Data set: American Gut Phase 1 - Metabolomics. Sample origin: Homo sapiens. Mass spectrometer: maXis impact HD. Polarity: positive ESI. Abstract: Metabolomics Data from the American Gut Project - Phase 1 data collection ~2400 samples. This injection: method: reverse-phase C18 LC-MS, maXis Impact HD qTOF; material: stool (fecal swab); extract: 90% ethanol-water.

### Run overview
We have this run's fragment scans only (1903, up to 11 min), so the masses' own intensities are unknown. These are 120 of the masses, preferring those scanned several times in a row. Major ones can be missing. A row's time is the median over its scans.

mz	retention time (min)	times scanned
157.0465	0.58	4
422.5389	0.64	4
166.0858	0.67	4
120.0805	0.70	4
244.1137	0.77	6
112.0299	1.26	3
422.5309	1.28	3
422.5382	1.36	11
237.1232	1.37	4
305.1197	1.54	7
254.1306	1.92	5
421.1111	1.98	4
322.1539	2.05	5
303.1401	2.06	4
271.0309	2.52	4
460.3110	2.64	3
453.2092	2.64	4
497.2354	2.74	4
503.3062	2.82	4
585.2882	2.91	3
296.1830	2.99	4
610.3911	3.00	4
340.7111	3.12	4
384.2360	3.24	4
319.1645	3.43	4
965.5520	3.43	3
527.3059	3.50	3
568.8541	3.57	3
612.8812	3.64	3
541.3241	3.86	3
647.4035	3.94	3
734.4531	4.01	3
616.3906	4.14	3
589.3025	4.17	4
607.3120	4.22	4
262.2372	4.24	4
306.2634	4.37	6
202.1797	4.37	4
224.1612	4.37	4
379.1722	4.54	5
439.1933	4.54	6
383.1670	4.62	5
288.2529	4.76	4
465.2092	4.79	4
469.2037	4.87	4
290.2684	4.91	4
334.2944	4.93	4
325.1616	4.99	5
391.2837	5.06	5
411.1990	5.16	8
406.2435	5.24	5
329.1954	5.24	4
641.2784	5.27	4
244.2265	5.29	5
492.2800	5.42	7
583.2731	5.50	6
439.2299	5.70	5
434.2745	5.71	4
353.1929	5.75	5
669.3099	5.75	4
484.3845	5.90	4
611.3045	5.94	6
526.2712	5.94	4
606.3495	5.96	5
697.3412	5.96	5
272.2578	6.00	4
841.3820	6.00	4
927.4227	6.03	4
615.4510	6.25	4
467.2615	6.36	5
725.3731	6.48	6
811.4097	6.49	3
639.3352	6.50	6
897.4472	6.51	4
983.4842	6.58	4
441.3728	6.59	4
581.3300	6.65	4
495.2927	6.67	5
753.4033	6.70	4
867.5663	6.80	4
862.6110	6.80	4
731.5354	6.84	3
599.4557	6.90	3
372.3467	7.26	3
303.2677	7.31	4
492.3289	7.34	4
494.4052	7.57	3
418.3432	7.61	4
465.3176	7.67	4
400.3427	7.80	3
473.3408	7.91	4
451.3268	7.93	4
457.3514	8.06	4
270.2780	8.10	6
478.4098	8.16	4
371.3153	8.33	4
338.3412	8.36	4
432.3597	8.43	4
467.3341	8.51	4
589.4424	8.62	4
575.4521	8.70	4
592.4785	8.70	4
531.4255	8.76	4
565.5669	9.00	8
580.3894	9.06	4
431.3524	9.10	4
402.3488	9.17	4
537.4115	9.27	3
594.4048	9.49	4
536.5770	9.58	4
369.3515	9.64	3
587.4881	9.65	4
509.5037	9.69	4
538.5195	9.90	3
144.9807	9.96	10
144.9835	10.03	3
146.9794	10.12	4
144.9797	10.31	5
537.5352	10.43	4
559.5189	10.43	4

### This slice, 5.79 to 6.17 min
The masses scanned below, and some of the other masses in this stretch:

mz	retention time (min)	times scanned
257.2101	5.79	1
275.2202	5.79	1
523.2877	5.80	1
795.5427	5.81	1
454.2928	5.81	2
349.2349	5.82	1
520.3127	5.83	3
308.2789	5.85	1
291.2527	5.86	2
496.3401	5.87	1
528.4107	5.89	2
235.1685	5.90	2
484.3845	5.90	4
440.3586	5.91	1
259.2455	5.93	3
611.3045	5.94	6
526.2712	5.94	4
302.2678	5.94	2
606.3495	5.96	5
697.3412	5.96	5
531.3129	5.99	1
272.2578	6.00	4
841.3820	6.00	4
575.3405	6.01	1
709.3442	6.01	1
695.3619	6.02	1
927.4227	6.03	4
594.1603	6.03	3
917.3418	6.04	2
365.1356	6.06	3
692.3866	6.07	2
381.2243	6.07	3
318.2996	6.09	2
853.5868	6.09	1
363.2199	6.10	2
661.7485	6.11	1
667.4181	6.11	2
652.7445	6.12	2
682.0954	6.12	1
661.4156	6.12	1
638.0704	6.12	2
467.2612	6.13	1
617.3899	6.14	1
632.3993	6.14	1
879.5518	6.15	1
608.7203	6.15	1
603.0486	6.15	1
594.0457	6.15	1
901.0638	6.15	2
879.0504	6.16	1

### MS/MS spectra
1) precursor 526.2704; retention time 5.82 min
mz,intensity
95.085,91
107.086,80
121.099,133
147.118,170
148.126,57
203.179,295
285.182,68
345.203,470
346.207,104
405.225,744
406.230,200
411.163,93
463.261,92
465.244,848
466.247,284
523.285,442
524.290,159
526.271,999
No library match. No formula scored well. By mass alone: 95.085 C7H11+.

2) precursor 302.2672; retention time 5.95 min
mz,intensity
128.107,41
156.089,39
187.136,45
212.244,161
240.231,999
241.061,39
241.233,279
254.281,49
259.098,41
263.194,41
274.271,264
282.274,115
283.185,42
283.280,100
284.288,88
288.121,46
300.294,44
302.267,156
Ion formula probably C17H36NO3+. A better scan would help confirm this.
Assigned peaks: m/z 302.267 C17H36NO3+ (precursor); m/z 240.231 C15H30NO+ (loss of C2H6O2); m/z 128.107 C7H14NO+

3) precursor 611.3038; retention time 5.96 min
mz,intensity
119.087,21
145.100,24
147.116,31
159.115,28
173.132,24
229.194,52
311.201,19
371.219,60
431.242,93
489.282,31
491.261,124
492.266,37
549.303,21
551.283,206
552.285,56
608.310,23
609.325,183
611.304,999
Ion formula probably C29H48NaO12+. A better scan would help confirm this.
Assigned peaks: m/z 611.304 C29H48NaO12+ (precursor); m/z 549.303 C28H46NaO9+ (loss of CH2O3); m/z 431.242 C23H36NaO6+; m/z 371.219 C21H32NaO4+; m/z 311.201 C21H27O2+; m/z 229.194 C17H25+; m/z 173.132 C13H17+; m/z 147.116 C11H15+; m/z 145.100 C11H13+

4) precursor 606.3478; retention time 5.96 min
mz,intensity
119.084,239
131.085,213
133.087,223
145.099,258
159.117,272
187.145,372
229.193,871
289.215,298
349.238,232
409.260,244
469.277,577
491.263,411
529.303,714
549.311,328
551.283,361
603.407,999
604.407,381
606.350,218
Ion formula probably C29H52NO12+. A better scan would help confirm this.

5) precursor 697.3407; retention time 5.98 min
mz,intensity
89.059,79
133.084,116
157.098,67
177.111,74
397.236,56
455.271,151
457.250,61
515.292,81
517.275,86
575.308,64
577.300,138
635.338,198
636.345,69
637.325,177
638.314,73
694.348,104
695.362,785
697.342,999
Ion formula probably C33H54NaO14+. A better scan would help confirm this.

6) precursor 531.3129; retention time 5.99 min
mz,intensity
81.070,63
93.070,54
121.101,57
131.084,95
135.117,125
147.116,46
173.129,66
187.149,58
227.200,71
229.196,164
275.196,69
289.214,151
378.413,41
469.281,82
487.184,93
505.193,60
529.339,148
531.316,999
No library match. No formula scored well. By mass alone: 147.116 C11H15+, 135.117 C10H15+, 121.101 C9H13+, 93.070 C7H9+, 81.070 C6H9+.

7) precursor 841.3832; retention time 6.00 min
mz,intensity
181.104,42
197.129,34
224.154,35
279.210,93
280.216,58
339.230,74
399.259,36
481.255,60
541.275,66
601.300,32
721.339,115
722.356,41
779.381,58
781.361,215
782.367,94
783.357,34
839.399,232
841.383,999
Ion formula probably C39H62NaO18+. This ion alone may not settle the call.
Assigned peaks: m/z 841.383 C39H62NaO18+ (precursor); m/z 781.361 C37H58NaO16+ (loss of C2H4O2); m/z 779.381 C38H60NaO15+ (loss of CH2O3); m/z 541.275 C29H42NaO8+; m/z 481.255 C27H38NaO6+; m/z 399.259 C18H39O9+; m/z 279.210 C21H27+

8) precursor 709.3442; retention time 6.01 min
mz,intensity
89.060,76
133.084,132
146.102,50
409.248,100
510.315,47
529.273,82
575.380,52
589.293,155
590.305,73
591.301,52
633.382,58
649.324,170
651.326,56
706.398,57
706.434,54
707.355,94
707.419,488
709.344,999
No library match. No formula scored well. Precursor loses C2H4O2 to 649.324. By mass alone: 89.060 C4H9O2+. Often a marker: 89.060 (polyethylene glycol unit); isomers are possible.

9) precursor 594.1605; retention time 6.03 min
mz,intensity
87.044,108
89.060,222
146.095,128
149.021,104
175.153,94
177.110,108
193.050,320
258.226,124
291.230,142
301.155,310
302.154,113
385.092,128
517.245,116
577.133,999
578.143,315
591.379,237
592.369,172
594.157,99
Ion formula probably C30H28NO12+.
Assigned peaks: m/z 594.157 C30H28NO12+ (precursor); m/z 578.143 C30H26O12+•; m/z 577.133 C30H25O12+ (loss of NH3); m/z 385.092 C20H17O8+; m/z 302.154 C21H20NO+; m/z 89.060 C4H9O2+; m/z 87.044 C4H7O2+

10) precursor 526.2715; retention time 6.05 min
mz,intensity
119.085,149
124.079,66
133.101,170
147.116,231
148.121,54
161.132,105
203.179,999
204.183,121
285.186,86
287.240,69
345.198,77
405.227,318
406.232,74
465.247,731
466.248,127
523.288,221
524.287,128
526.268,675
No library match. No formula scored well. By mass alone: 161.132 C12H17+, 147.116 C11H15+, 133.101 C10H13+, 119.085 C9H11+.

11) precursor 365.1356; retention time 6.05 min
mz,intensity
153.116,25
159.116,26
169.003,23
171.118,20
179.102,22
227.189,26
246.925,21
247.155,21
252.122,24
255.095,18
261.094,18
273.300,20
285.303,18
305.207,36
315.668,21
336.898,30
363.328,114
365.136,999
Ion formula probably C20H22NaO5+. A better scan would help confirm this.

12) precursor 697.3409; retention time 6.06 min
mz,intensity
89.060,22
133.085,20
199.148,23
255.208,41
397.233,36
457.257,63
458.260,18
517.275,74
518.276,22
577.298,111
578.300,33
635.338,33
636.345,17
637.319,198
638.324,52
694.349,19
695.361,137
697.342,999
Ion formula probably C33H54NaO14+. A better scan would help confirm this.
Assigned peaks: m/z 697.342 C33H54NaO14+ (precursor); m/z 637.319 C31H50NaO12+ (loss of C2H4O2); m/z 635.338 C32H52NaO11+ (loss of CH2O3); m/z 517.275 C27H42NaO8+; m/z 457.257 C25H38NaO6+; m/z 397.233 C23H34NaO4+; m/z 199.148 C15H19+; m/z 133.085 C6H13O3+; m/z 89.060 C4H9O2+

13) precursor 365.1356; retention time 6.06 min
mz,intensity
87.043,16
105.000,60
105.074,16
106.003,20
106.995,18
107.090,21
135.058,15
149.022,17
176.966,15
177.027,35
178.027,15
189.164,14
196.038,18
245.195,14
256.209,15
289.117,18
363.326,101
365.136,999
Ion formula probably C20H22NaO5+. A better scan would help confirm this.

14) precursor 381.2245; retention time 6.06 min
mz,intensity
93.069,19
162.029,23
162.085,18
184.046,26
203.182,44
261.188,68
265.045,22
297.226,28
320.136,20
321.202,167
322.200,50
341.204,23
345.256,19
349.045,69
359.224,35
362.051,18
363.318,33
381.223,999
Ion formula probably C19H34NaO6+. A better scan would help confirm this.

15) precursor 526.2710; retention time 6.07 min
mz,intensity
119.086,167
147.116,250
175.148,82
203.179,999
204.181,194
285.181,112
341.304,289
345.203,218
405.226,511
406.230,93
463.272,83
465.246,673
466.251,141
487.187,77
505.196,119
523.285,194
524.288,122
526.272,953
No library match. No formula scored well. By mass alone: 147.116 C11H15+, 119.086 C9H11+.

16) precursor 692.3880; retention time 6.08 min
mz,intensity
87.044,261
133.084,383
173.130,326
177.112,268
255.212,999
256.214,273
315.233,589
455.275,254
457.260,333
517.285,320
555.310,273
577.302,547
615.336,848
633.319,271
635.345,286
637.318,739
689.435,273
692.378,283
Ion formula probably C33H58NO14+. A better scan would help confirm this.

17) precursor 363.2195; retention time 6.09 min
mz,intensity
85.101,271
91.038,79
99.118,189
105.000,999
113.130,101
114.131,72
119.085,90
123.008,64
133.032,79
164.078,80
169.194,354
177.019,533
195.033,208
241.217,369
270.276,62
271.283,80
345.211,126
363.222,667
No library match. No formula scored well. By mass alone: 169.194 C12H25+, 119.085 C9H11+, 91.038 C3H7O3+, 85.101 C6H13+.

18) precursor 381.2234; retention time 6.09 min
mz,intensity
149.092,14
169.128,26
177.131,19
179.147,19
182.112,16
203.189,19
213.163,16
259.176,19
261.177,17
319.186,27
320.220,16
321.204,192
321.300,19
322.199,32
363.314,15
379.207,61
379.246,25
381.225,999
Ion formula probably C19H34NaO6+. A better scan would help confirm this.
Assigned peaks: m/z 381.225 C19H34NaO6+ (precursor); m/z 319.186 C17H28NaO4+ (loss of C2H6O2); m/z 213.163 C16H21+

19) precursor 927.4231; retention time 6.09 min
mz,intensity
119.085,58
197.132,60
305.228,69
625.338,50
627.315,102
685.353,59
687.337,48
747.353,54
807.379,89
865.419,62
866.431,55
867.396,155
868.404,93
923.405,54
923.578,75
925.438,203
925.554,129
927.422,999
Ion formula probably C43H68NaO20+. A better scan would help confirm this.
Assigned peaks: m/z 927.422 C43H68NaO20+ (precursor); m/z 867.396 C41H64NaO18+ (loss of C2H4O2); m/z 865.419 C42H66NaO17+ (loss of CH2O3); m/z 747.353 C37H56NaO14+; m/z 685.353 C36H54NaO11+; m/z 197.132 C15H17+; m/z 119.085 C9H11+

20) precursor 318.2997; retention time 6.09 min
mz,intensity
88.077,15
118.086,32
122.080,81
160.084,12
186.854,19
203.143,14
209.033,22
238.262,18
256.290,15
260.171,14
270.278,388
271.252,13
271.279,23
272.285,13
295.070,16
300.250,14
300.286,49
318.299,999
C18H40NO3+; most likely C18H39NO3 as [M+H]+. No structure assigned.
Assigned peaks: m/z 318.299 C18H40NO3+ (precursor); m/z 270.278 C17H36NO+ (loss of CH4O2); m/z 122.080 C4H12NO3+; m/z 118.086 C5H12NO2+

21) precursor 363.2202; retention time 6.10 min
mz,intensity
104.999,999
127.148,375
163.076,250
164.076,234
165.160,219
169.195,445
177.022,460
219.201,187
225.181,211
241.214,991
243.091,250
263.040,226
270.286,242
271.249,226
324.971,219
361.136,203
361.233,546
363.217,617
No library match. No formula scored well. By mass alone: 169.195 C12H25+, 127.148 C9H19+.

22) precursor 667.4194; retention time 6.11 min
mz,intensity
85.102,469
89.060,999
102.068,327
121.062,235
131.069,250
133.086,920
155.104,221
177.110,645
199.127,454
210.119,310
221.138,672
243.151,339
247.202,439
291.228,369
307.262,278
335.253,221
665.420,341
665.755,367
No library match. No formula scored well. By mass alone: 133.086 C6H13O3+, 89.060 C4H9O2+, 85.102 C6H13+. Often a marker: 133.086 (polyethylene glycol unit), 89.060 (polyethylene glycol unit); isomers are possible.

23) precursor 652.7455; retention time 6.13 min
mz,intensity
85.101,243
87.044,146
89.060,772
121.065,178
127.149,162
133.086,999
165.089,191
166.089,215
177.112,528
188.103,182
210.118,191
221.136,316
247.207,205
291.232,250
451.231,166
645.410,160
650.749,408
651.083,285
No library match. No formula scored well. By mass alone: 127.149 C9H19+, 121.065 C8H9O+, 89.060 C4H9O2+, 87.044 C4H7O2+, 85.101 C6H13+. Often a marker: 89.060 (polyethylene glycol unit); isomers are possible.

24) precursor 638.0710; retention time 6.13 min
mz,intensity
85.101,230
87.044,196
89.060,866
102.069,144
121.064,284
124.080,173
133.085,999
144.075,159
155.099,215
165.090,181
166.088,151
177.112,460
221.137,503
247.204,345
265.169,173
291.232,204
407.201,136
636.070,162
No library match. No formula scored well. By mass alone: 89.060 C4H9O2+, 87.044 C4H7O2+, 85.101 C6H13+. Often a marker: 89.060 (polyethylene glycol unit); isomers are possible.

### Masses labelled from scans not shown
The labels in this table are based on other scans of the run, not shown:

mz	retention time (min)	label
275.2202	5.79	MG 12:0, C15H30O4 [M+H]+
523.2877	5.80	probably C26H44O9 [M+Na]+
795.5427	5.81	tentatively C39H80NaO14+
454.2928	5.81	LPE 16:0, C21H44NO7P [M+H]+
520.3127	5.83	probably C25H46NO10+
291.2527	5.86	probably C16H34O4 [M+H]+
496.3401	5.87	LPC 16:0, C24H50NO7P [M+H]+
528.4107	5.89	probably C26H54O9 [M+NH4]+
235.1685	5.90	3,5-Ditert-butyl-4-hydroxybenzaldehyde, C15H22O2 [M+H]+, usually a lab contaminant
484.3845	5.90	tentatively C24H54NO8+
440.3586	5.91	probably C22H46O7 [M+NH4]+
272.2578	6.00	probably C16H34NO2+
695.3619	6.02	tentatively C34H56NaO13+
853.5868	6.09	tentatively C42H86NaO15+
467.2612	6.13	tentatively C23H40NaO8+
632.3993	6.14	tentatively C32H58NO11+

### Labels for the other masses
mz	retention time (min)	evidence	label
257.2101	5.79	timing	probably [M+H-H2O]+ of the molecule that gives 275.2202 (MG 12:0)
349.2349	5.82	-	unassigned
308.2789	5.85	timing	probably [M+NH4]+ of the molecule that gives 291.2527 (C16H34O4)
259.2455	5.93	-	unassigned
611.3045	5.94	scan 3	tentatively C29H48NaO12+
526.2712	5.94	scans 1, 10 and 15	unassigned
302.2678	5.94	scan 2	tentatively C17H36NO3+
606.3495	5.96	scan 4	tentatively C29H52NO12+
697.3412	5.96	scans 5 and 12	tentatively C33H54NaO14+
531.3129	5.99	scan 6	unassigned
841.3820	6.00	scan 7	tentatively C39H62NaO18+
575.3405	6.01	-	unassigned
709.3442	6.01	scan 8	unassigned
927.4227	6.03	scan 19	tentatively C43H68NaO20+
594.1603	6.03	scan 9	tentatively C30H28NO12+
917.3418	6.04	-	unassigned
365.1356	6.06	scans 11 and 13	tentatively C20H22NaO5+
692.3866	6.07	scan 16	tentatively C33H58NO14+
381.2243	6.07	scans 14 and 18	tentatively C19H34NaO6+
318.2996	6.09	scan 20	probably C18H39NO3 [M+H]+
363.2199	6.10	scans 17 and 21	unassigned
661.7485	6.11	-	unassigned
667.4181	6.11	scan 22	unassigned
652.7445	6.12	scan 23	unassigned
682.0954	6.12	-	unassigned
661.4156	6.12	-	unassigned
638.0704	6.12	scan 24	unassigned
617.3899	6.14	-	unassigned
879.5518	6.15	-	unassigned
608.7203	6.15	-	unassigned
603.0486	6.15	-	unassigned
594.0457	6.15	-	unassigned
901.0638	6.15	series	probably a PEG-type polymer or detergent, in a series with steps of C2H4O
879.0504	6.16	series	probably a PEG-type polymer or detergent, in a series with steps of C2H4O

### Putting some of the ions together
- At 5.79 min, 2 masses probably come from one molecule, MG 12:0 (C15H30O4): 275.2202 [M+H]+ and 257.2101 [M+H-H2O]+.
- At 5.86 min, 2 masses probably come from one molecule, C16H34O4: 291.2527 [M+H]+ and 308.2789 [M+NH4]+.